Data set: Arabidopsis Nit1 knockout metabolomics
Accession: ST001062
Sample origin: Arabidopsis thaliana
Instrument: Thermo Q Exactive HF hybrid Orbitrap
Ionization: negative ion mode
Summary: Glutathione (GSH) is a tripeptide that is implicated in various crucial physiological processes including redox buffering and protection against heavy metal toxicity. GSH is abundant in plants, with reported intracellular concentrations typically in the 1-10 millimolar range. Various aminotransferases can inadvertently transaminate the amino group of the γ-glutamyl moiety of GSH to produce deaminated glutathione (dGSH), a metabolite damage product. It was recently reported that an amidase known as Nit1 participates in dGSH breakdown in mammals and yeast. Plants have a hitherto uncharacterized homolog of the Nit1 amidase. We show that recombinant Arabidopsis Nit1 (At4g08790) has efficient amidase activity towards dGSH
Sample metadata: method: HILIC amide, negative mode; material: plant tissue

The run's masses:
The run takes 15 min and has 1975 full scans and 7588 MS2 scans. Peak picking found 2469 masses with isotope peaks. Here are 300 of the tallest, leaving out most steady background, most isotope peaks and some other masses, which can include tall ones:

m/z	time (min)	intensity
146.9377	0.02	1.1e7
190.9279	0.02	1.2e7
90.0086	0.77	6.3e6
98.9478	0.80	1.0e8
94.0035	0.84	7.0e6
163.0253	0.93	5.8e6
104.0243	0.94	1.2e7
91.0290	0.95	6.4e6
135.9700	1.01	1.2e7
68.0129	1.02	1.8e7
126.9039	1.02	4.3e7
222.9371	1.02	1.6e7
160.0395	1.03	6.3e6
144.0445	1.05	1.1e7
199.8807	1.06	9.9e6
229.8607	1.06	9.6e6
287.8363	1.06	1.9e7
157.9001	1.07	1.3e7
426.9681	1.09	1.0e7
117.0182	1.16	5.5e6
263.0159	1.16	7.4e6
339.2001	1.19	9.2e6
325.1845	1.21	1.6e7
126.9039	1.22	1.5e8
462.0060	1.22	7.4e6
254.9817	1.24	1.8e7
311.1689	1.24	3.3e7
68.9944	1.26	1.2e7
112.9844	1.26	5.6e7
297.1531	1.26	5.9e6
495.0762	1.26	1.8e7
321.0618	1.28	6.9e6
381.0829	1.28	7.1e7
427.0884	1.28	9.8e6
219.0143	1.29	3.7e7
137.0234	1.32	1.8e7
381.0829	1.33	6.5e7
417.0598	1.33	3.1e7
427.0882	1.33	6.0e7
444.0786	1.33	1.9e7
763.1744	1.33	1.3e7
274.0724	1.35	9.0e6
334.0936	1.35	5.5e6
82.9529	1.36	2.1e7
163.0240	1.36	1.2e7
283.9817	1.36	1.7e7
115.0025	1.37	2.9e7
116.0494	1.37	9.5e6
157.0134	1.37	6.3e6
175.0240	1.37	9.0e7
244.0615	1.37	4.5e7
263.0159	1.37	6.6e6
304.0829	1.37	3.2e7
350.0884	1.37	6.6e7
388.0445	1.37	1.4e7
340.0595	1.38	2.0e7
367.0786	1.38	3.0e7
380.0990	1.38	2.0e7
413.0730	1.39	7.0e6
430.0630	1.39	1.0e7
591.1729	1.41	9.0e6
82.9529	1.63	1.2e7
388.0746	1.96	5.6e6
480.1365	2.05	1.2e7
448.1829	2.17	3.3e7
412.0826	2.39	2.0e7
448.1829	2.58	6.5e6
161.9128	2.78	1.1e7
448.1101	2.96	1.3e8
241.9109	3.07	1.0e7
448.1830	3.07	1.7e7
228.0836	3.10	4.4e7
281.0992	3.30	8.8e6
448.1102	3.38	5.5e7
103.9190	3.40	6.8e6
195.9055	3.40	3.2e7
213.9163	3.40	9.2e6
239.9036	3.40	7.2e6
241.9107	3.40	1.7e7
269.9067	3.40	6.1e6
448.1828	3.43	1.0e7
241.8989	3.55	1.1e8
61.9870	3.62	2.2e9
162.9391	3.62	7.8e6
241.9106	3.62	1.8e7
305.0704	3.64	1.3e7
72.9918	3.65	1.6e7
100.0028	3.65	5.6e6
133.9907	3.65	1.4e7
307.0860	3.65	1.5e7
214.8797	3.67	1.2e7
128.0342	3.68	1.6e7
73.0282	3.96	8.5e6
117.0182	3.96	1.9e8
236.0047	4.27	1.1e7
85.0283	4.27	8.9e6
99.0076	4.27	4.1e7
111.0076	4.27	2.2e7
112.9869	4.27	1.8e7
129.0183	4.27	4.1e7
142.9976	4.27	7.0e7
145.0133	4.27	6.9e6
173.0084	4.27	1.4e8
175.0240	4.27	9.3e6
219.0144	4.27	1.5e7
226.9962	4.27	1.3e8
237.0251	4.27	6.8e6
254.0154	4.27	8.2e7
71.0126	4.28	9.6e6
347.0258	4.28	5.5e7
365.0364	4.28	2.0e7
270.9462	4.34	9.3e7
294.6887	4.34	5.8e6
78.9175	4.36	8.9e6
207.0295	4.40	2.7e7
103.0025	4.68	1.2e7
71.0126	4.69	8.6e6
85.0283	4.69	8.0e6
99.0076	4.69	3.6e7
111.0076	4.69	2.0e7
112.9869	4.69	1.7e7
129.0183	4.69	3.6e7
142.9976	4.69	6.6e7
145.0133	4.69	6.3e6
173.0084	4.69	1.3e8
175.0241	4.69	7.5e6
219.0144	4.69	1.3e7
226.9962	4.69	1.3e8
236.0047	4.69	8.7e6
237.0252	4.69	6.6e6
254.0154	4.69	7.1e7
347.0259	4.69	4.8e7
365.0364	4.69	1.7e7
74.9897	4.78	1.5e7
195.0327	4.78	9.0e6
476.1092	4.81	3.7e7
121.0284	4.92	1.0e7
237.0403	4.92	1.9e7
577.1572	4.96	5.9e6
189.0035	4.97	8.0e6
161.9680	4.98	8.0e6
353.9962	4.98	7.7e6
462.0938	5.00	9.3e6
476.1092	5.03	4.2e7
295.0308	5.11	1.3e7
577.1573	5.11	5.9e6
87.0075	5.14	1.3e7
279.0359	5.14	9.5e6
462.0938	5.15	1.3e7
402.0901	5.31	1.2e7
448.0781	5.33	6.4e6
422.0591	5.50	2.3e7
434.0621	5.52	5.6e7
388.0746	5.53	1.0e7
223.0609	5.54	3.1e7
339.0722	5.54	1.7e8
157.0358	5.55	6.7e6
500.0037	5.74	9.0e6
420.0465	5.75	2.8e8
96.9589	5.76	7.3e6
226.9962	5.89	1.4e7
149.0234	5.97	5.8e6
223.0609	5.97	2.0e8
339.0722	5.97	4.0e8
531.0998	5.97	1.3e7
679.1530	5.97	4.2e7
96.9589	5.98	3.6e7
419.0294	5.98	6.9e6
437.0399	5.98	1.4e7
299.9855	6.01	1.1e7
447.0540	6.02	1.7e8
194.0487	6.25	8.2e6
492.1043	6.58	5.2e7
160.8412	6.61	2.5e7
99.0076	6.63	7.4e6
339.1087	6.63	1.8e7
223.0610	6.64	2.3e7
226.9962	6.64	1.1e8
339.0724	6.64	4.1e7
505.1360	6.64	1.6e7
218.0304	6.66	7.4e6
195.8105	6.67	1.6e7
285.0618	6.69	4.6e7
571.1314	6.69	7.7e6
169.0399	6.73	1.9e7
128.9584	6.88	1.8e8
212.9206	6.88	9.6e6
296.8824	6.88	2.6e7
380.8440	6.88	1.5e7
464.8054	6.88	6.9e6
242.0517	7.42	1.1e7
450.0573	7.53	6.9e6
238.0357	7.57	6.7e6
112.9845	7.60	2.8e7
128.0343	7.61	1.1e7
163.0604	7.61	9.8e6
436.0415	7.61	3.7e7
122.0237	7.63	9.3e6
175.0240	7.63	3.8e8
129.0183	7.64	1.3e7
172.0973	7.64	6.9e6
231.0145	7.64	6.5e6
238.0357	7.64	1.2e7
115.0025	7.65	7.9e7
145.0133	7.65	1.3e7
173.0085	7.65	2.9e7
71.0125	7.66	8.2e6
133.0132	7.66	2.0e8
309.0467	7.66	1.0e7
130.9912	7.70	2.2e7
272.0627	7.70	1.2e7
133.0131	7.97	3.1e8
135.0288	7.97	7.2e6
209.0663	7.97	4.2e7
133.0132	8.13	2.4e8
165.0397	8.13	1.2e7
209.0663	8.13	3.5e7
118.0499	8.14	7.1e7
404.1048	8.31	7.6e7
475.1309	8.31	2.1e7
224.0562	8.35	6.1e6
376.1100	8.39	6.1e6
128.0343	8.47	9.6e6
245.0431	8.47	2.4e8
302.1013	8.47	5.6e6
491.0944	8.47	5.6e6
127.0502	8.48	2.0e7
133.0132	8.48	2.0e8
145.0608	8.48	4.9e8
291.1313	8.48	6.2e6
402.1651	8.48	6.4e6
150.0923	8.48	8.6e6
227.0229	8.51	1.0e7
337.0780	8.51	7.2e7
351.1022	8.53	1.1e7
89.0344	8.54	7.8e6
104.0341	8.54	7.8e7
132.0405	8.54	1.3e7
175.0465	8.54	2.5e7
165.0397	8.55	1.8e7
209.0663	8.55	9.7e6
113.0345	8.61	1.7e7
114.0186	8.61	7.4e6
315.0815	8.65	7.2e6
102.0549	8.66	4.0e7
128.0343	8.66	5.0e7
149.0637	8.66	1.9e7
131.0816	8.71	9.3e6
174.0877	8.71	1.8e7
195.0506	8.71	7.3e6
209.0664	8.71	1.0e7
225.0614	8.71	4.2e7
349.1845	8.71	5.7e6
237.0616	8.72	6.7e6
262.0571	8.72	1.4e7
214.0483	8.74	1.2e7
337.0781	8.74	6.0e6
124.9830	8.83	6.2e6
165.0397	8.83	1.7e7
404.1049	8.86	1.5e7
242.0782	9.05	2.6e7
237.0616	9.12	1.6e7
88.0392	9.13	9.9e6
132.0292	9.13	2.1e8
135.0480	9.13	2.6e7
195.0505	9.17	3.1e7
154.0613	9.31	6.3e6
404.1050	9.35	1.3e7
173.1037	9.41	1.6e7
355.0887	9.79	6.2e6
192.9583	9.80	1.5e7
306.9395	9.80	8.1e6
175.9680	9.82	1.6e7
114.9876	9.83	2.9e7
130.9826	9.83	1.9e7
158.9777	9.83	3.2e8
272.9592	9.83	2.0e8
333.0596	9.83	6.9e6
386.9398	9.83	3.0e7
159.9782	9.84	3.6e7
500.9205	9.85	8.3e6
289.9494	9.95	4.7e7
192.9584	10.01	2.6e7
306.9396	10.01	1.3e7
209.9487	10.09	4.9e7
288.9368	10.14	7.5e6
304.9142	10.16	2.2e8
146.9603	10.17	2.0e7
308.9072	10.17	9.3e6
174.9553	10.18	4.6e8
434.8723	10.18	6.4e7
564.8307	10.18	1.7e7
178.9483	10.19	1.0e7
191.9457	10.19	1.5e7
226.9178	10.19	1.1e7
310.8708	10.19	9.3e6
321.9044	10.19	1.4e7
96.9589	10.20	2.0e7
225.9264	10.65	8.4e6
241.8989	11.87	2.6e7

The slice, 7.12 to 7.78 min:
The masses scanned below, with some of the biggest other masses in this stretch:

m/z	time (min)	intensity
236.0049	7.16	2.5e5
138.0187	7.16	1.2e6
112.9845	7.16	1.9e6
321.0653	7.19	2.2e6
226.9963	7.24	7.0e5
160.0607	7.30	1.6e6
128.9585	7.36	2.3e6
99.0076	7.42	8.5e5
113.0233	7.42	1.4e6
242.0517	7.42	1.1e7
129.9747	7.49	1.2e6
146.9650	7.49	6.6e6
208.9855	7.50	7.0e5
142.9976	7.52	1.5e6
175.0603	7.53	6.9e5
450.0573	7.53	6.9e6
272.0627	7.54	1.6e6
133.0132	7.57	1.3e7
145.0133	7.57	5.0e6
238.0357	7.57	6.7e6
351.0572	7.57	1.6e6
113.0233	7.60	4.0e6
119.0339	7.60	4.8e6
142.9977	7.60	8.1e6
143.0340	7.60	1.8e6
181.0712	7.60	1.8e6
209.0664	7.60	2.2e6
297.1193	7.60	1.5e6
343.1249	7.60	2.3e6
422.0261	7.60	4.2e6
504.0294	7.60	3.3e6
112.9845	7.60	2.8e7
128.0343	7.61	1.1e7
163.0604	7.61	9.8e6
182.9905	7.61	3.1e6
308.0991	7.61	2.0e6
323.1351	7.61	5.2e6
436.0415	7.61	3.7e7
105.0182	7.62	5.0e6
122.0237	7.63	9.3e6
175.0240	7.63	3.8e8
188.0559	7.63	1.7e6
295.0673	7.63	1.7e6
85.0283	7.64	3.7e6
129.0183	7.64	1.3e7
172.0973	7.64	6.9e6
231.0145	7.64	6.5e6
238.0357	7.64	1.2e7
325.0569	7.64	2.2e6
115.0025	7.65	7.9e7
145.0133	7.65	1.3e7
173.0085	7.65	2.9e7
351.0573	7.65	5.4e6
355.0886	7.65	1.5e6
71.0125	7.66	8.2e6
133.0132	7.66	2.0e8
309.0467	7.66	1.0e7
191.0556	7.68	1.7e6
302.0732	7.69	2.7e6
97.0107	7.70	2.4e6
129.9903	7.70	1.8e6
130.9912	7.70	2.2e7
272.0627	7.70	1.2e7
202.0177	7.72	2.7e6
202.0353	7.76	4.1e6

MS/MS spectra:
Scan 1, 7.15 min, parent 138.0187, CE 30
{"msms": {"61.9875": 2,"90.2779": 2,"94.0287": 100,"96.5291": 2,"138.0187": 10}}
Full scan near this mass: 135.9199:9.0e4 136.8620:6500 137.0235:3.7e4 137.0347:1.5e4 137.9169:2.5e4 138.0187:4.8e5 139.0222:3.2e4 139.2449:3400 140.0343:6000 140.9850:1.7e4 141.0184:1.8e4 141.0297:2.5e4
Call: Tentative composition C6H4NO3-. This scan alone may not settle the call. (p = 0.77).
Assigned peaks: 138.0187 precursor | 94.0287 C5H4NO- loss of CO2
Ranked candidates for C6H5NO3 [M-H]-: 6-hydroxynicotinate, O=C(O)c1ccc(=O)[nH]c1: 20% | none of these: 80%

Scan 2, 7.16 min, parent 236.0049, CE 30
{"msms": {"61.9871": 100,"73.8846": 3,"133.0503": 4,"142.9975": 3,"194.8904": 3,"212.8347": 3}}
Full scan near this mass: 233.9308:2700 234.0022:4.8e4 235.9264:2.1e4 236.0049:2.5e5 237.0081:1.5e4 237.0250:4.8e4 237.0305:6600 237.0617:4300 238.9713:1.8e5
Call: Tentative formulas, best first: C6H6NO9- 0.67; C7H10NO4S2- 0.32.

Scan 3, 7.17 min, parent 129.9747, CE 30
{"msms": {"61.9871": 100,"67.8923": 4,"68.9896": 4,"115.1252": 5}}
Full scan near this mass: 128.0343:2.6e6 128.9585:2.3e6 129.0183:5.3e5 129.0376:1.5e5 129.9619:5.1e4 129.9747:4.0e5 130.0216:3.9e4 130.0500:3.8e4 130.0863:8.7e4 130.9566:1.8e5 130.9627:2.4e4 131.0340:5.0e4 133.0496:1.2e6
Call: Reads as inorganic or metal-containing ion. (p = 0.65)

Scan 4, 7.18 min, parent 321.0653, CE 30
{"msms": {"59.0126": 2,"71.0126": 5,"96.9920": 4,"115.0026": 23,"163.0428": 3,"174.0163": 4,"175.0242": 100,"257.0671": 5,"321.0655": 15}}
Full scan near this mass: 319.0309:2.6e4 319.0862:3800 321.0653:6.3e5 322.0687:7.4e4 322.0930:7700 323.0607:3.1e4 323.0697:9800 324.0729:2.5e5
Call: Tentative formulas, best first: C12H17O8S- 0.66; C13H13N4O4S- 0.20. If right, neutral C12H18O8S, [M-H]-. If C12H17O8S-: fragments: 175.0242 C6H7O6-, 115.0026 C4H3O4-, 71.0126 C3H3O2-.

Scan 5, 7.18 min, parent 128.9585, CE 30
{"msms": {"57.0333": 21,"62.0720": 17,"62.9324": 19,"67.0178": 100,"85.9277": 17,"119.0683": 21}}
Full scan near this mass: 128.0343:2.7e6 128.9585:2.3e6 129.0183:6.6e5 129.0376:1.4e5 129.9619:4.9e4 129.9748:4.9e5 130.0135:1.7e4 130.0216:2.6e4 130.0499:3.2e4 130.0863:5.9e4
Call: Tentative composition C3HN2S2-. Some main peaks are unassigned, so the spectrum may be mixed.

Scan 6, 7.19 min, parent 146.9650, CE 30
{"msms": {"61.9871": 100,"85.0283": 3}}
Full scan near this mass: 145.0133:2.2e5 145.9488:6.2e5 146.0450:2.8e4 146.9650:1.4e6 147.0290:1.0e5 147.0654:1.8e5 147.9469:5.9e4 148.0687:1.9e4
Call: Reads as inorganic or metal-containing ion. This scan alone may not settle the call. (p = 0.74)

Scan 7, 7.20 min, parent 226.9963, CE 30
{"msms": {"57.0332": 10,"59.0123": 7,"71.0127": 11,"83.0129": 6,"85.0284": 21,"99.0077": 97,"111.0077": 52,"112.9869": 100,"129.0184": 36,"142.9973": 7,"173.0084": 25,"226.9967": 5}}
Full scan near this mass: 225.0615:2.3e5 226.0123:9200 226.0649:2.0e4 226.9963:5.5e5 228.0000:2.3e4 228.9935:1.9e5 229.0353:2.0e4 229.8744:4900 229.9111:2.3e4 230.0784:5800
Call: C6H8ClO7-; most likely C6H9ClO7 as [M-H]-. No structure assigned. (p = 0.81).
Assigned peaks: 226.9967 precursor | 173.0084 C6H5O6- | 142.9973 C5H3O5- | 129.0184 C5H5O4- loss of CH3ClO3 | 112.9869 C4HO4- | 111.0077 C5H3O3- | 99.0077 C4H3O3- loss of C2H5ClO4 | 85.0284 C4H5O2- loss of C2H3ClO5 | 83.0129 C4H3O2- loss of C2H5ClO5 | 71.0127 C3H3O2- loss of C3H5ClO5 | 59.0123 C2H3O2- loss of C4H5ClO5 | 57.0332 C3H5O- loss of C3H3ClO6
Ranked candidates: O=C1OC(C(O)CO)C2(O)OC12O as [M+Cl]-: 8% | 5-[(1S)-1,2-dihydroxyethyl]-4-hydroperoxyoxolane-2,3-dione, O=C1OC(C(O)CO)C(OO)C1=O as [M+Cl]-: 7% | 5-[(1S)-1,2-dihydroxyethyl]-3,3-dihydroxyoxolane-2,4-dione, O=C1OC(C(O)CO)C(=O)C1(O)O as [M+Cl]-: 6% | O=C(O)C(O)C(O)C(Cl)C(O)C(=O)O as [M-H]- (in silico): 4% | none of these: 75%

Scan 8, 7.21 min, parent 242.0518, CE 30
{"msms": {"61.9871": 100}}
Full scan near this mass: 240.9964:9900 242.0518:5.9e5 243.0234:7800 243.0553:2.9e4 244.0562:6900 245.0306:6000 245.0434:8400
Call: Tentative composition C6H12NO9-. This scan alone may not settle the call. (p = 0.74)

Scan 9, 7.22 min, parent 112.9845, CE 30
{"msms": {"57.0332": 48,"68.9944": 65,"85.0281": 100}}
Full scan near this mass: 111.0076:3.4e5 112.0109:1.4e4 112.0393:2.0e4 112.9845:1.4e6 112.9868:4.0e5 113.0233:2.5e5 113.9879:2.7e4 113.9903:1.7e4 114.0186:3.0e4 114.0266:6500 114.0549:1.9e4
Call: Composition C2F3O2-; not identified further. Some main peaks are unassigned, so the spectrum may be mixed.

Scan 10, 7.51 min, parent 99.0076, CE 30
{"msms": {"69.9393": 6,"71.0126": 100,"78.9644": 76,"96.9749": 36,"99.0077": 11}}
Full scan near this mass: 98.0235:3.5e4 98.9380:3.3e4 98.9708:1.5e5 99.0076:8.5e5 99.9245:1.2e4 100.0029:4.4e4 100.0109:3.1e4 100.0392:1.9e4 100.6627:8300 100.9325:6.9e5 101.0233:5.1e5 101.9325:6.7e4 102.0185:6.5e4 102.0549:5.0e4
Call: C4H3O3-; most likely C4H4O3 as [M-H]-. No structure assigned.

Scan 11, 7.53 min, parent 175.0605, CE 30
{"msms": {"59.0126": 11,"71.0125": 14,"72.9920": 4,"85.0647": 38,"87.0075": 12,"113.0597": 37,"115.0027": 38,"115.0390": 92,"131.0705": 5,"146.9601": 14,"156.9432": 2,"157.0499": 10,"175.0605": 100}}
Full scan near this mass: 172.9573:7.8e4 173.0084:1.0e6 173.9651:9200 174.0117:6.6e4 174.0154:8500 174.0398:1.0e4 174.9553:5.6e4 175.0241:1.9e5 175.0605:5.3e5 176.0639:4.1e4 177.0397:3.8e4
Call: Composition C7H11O5-; not identified further. (p = 1.00).
Assigned peaks: 175.0605 precursor | 157.0499 C7H9O4- loss of H2O | 131.0705 C6H11O3- loss of CO2 | 115.0390 C5H7O3- loss of C2H4O2 | 115.0027 C4H3O4- loss of C3H8O | 113.0597 C6H9O2- loss of CH2O3 | 87.0075 C3H3O3- loss of C4H8O2 | 85.0647 C5H9O- loss of C2H2O4 | 72.9920 C2HO3- loss of C5H10O2 | 71.0125 C3H3O2- loss of C4H8O3 | 59.0126 C2H3O2- loss of C5H8O3

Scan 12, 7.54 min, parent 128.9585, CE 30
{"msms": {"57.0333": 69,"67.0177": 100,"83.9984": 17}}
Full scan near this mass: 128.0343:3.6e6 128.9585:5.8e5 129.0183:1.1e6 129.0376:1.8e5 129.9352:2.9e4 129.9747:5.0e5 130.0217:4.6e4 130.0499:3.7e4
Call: Tentative composition C3HN2S2-. Some main peaks are unassigned, so the spectrum may be mixed. The spectrum may be mixed.

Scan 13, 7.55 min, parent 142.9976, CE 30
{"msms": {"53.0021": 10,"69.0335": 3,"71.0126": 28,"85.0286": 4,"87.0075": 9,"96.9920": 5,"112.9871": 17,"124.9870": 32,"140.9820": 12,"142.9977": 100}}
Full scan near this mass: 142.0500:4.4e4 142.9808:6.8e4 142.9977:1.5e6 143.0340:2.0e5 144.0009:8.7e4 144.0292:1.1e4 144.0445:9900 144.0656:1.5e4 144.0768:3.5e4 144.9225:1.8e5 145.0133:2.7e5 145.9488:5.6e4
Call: Composition C5H3O5-; not identified further. (p = 1.00).
Assigned peaks: 142.9977 precursor | 112.9871 C4HO4- loss of CH2O | 96.9920 C4HO3- loss of CH2O2 | 87.0075 C3H3O3- loss of C2O2 | 71.0126 C3H3O2- loss of C2O3 | 53.0021 C3HO- loss of C2H2O4

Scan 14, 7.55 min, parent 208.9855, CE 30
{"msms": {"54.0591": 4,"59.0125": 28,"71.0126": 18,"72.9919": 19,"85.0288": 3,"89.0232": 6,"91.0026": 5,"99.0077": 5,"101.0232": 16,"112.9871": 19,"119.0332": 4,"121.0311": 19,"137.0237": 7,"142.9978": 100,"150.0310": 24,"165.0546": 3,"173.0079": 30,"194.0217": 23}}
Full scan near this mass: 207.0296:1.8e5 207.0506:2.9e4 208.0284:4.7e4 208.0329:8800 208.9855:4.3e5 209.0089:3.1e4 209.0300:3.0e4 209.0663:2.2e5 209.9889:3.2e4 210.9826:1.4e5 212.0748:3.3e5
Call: [M+Cl]- of C6H6O6; best candidate, uncertain: Dehydroascorbic acid, O=C1OC(C(O)CO)C(=O)C1=O. (p = 0.64). Class: Lactones.
Assigned peaks: 173.0079 C6H5O6- loss of HCl | 142.9978 C5H3O5- loss of CH3ClO | 112.9871 C4HO4- loss of C2H5ClO2 | 101.0232 C4H5O3- loss of C2HClO3 | 99.0077 C4H3O3- loss of C2H3ClO3 | 91.0026 C2H3O4- loss of C4H3ClO2 | 89.0232 C3H5O3- loss of C3HClO3 | 72.9919 C2HO3- loss of C4H5ClO3 | 71.0126 C3H3O2- loss of C3H3ClO4 | 59.0125 C2H3O2- loss of C4H3ClO4
Ranked candidates: Dehydroascorbic acid, O=C1OC(C(O)CO)C(=O)C1=O as [M+Cl]-: 64% | O=C1OC(C(O)CO)C(OCl)C1=O as [M-H]-: 5% | none of these: 31%

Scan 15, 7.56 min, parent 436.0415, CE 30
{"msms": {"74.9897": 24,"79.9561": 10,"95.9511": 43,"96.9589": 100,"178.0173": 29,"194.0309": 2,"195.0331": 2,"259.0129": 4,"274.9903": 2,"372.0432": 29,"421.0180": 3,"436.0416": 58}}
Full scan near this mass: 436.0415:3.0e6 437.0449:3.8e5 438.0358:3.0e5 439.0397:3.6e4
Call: C12H23NO10S3, seen as [M-H]-. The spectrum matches Glucoraphanin, CS(=O)CCCCC(=NOS(=O)(=O)O)SC1OC(CO)C(O)C(O)C1O (MSI level 2). Compound class: Organic oxygen compounds > Organooxygen compounds.
Assigned peaks: 436.0416 precursor | 194.0309 C6H12NO2S2- | 178.0173 C5H8NO4S- | 96.9589 HO4S- hydrogen sulfate | 74.9897 C2H3OS-

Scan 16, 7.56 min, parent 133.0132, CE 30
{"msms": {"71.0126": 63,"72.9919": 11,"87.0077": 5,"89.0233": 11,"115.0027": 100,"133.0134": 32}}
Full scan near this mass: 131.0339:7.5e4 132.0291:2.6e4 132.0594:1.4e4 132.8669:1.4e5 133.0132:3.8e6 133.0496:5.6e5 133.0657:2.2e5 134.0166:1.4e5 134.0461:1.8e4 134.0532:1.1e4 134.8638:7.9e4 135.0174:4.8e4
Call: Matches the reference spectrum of Malic acid. Formula C4H6O5, ion [M-H]-, structure O=C(O)CC(O)C(=O)O. Compound class: Organic acids and derivatives / Hydroxy acids and derivatives.
Assigned peaks: 133.0134 precursor | 115.0027 C4H3O4- loss of H2O | 89.0233 C3H5O3- loss of CO2 | 87.0077 C3H3O3- loss of CH2O2 | 72.9919 C2HO3- loss of C2H4O2 | 71.0126 C3H3O2- loss of CH2O3

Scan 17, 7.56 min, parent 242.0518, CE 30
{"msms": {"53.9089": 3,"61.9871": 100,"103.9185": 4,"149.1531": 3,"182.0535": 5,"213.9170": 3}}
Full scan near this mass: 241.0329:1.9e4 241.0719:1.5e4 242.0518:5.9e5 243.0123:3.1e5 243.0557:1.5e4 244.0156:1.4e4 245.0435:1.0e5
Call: Mass differences fit C6H12O6 to 61.9871. Tentative formulas, best first: C6H12NO9- 0.43.

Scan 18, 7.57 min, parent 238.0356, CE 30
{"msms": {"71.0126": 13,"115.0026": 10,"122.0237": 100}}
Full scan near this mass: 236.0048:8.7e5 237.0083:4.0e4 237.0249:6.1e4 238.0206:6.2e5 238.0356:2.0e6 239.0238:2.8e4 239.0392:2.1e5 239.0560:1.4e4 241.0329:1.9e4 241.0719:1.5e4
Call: C10H8NO6-; most likely C10H9NO6 as [M-H]-. No structure assigned. (p = 1.00).
Assigned peaks: 122.0237 C6H4NO2- loss of C4H4O4 | 115.0026 C4H3O4- loss of C6H5NO2 | 71.0126 C3H3O2- loss of C7H5NO4

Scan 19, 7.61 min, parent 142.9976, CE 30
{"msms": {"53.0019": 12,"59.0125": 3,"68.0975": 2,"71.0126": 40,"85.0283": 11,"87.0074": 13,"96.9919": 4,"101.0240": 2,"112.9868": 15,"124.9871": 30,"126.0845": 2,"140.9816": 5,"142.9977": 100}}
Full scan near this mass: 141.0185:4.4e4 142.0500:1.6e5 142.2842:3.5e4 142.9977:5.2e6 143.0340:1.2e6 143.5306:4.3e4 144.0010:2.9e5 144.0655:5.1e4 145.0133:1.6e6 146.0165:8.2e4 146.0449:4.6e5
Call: Composition C5H3O5-; not identified further. (p = 1.00).
Assigned peaks: 142.9977 precursor | 112.9868 C4HO4- loss of CH2O | 96.9919 C4HO3- loss of CH2O2 | 87.0074 C3H3O3- loss of C2O2 | 71.0126 C3H3O2- loss of C2O3 | 59.0125 C2H3O2- loss of C3O3 | 53.0019 C3HO- loss of C2H2O4

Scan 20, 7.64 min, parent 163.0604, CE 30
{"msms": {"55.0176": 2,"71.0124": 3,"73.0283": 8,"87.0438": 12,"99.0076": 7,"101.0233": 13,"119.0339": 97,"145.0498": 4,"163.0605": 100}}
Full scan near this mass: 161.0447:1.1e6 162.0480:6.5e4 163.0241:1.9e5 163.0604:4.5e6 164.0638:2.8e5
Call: Tentative composition C6H11O5-. (p = 0.83).
Assigned peaks: 163.0605 precursor | 145.0498 C6H9O4- loss of H2O | 119.0339 C4H7O4- loss of C2H4O | 101.0233 C4H5O3- loss of C2H6O2 | 99.0076 C4H3O3- | 87.0438 C4H7O2- loss of C2H4O3 | 73.0283 C3H5O2- loss of C3H6O3

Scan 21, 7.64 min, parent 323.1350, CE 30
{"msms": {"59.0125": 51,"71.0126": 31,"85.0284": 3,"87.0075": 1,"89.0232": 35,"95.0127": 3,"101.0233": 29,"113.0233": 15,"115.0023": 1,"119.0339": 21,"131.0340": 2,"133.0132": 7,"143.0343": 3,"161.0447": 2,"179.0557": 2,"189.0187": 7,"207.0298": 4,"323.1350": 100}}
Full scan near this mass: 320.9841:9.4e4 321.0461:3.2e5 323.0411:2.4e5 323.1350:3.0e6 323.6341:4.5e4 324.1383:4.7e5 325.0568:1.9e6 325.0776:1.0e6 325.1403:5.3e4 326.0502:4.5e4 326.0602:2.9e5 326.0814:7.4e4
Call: Tentative formulas, best first: C13H23O9- 0.86. If C13H23O9-: peaks explained: 179.0557 C6H11O6-, 143.0343 C6H7O4-, 133.0132 C4H5O5-, 119.0339 C4H7O4-, 113.0233 C5H5O3-, 101.0233 C4H5O3-, 95.0127 C5H3O2-, 89.0232 C3H5O3-, 85.0284 C4H5O2-, 71.0126 C3H3O2-, 59.0125 C2H3O2-.

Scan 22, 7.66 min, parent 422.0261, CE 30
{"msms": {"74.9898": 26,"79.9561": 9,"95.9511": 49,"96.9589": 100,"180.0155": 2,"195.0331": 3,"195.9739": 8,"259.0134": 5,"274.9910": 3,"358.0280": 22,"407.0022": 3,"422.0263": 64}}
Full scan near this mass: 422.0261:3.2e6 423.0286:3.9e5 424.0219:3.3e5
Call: [M-H]-, C11H21NO10S3, C1(CO)OC(SC(CCCS(C)=O)=NOS(=O)(=O)O)C(O)C(O)C1O, Glucoiberin [level 2]. Belongs to Organic oxygen compounds / Organooxygen compounds.
Assigned peaks: 422.0263 precursor | 195.9739 C4H6NO4S2- | 180.0155 C5H10NO2S2- | 96.9589 HO4S- hydrogen sulfate | 74.9898 C2H3OS-

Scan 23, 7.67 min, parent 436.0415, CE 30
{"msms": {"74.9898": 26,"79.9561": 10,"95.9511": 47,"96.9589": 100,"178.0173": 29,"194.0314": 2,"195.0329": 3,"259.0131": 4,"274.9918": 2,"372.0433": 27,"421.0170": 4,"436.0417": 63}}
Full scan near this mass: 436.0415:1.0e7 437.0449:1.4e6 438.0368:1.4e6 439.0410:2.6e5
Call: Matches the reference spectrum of Glucoraphanin. Formula C12H23NO10S3, ion [M-H]-, structure CS(=O)CCCCC(=NOS(=O)(=O)O)SC1OC(CO)C(O)C(O)C1O. (Organic oxygen compounds / Organooxygen compounds).
Assigned peaks: 436.0417 precursor | 195.0329 C6H11O5S- (piece *SC1OC(CO)C(O)C(O)C1O) | 178.0173 C5H8NO4S- | 96.9589 HO4S- hydrogen sulfate | 74.9898 C2H3OS-

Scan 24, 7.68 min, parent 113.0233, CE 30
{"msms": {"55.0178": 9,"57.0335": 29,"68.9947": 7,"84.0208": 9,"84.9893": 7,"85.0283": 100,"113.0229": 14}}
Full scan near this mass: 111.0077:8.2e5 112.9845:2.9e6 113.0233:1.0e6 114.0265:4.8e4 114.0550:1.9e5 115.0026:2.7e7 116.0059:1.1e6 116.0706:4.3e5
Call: C5H5O3-; most likely C5H6O3 as [M-H]-. No structure assigned. (p = 0.98). Class: Organooxygen compounds.
Assigned peaks: 113.0229 precursor | 85.0283 C4H5O2- loss of CO | 57.0335 C3H5O- loss of C2O2 | 55.0178 C3H3O- loss of C2H2O2
Ranked candidates for C5H6O3 [M-H]-: CC1=C(O)C(=O)CO1: 31% | 3-hydroxy-2-oxopent-3-enal, CC=C(O)C(=O)C=O: 5% | 5-hydroxy-2-oxopent-3-enal, O=CC(=O)C=CCO: 4% | CC1=COC(O)C1=O (in silico): 3% | none of these: 57%

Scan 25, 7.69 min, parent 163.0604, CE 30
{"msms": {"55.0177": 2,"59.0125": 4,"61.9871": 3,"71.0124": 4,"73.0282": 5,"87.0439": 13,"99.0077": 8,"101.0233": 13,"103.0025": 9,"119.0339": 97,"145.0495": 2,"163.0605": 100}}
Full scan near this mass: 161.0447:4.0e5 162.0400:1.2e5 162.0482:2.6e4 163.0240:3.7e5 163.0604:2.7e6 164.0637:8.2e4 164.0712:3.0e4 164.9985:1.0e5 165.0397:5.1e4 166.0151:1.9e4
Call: Tentative composition C6H11O5-. (p = 0.83).
Assigned peaks: 163.0605 precursor | 119.0339 C4H7O4- loss of C2H4O | 103.0025 C3H3O4- loss of C3H8O | 101.0233 C4H5O3- loss of C2H6O2 | 99.0077 C4H3O3- | 87.0439 C4H7O2- loss of C2H4O3 | 73.0282 C3H5O2- loss of C3H6O3 | 59.0125 C2H3O2- loss of C4H8O3

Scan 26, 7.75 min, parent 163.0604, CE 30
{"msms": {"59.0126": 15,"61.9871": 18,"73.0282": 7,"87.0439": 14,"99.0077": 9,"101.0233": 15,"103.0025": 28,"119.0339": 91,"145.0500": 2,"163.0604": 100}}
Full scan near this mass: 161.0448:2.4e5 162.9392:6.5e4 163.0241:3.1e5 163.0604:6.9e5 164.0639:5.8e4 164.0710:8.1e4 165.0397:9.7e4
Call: Tentative composition C6H11O5-. (p = 0.83).
Assigned peaks: 163.0604 precursor | 119.0339 C4H7O4- loss of C2H4O | 103.0025 C3H3O4- loss of C3H8O | 101.0233 C4H5O3- loss of C2H6O2 | 99.0077 C4H3O3- | 87.0439 C4H7O2- loss of C2H4O3 | 73.0282 C3H5O2- loss of C3H6O3 | 59.0126 C2H3O2- loss of C4H8O3

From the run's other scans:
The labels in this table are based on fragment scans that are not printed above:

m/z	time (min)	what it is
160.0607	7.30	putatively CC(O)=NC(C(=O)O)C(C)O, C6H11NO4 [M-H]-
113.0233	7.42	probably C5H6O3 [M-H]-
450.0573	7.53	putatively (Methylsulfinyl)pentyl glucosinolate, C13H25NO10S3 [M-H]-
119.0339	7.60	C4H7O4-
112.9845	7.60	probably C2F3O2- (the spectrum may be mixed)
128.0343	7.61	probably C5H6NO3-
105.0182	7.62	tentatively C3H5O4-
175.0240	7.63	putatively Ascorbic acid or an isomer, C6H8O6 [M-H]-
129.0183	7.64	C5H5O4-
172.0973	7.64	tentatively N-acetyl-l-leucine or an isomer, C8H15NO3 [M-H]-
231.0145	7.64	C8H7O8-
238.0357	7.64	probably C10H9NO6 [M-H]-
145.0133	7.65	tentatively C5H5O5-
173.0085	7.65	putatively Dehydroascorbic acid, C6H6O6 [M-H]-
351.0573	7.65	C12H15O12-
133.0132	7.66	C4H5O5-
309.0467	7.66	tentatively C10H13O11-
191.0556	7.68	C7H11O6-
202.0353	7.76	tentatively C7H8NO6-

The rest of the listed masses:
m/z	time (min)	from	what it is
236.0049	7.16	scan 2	unknown
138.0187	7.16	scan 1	tentatively C6H4NO3-
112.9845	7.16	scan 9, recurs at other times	probably C2F3O2- (the spectrum may be mixed) (perhaps background, or a peak's tail)
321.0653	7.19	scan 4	unknown
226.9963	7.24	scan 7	probably C6H9ClO7 [M-H]-
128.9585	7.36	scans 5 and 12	tentatively C3HN2S2- (the spectrum may be mixed)
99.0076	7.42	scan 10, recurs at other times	probably C4H4O3 [M-H]- (perhaps background, or a peak's tail)
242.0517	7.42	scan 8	tentatively C6H12NO9-
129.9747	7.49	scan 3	probably an inorganic or metal-containing ion
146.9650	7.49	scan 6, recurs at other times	probably an inorganic or metal-containing ion (perhaps background, or a peak's tail)
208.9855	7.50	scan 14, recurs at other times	tentatively Dehydroascorbic acid, C6H6O6 [M+Cl]- (perhaps background, or a peak's tail)
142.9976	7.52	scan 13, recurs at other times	C5H3O5- (perhaps background, or a peak's tail)
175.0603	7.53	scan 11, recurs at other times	C7H11O5- (perhaps background, or a peak's tail)
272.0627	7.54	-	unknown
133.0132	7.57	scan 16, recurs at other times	putatively Malic acid, C4H6O5 [M-H]- (perhaps background, or a peak's tail)
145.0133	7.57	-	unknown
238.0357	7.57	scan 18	probably C10H9NO6 [M-H]-
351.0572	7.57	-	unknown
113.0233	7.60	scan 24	probably C5H6O3 [M-H]-
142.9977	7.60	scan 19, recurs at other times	C5H3O5- (perhaps background, or a peak's tail)
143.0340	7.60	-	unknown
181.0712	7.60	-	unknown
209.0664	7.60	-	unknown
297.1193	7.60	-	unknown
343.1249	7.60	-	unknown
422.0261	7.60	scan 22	putatively Glucoiberin, C11H21NO10S3 [M-H]-
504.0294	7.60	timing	probably [M-H+HCOONa]- of the molecule that gives 436.0415 (putatively Glucoraphanin)
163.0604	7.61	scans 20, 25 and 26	tentatively C6H11O5-
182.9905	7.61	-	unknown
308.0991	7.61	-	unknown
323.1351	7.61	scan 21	unknown
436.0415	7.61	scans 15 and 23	putatively Glucoraphanin, C12H23NO10S3 [M-H]-
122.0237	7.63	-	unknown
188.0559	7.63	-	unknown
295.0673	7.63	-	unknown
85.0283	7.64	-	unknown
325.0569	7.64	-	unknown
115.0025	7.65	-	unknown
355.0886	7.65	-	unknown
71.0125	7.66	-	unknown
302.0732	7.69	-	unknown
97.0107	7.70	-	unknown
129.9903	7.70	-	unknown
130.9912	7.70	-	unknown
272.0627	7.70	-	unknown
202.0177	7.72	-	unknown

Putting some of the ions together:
- At 7.61 min, 2 masses probably come from one molecule, putatively Glucoraphanin (C12H23NO10S3): 436.0415 [M-H]- and 504.0294 [M-H+HCOONa]-.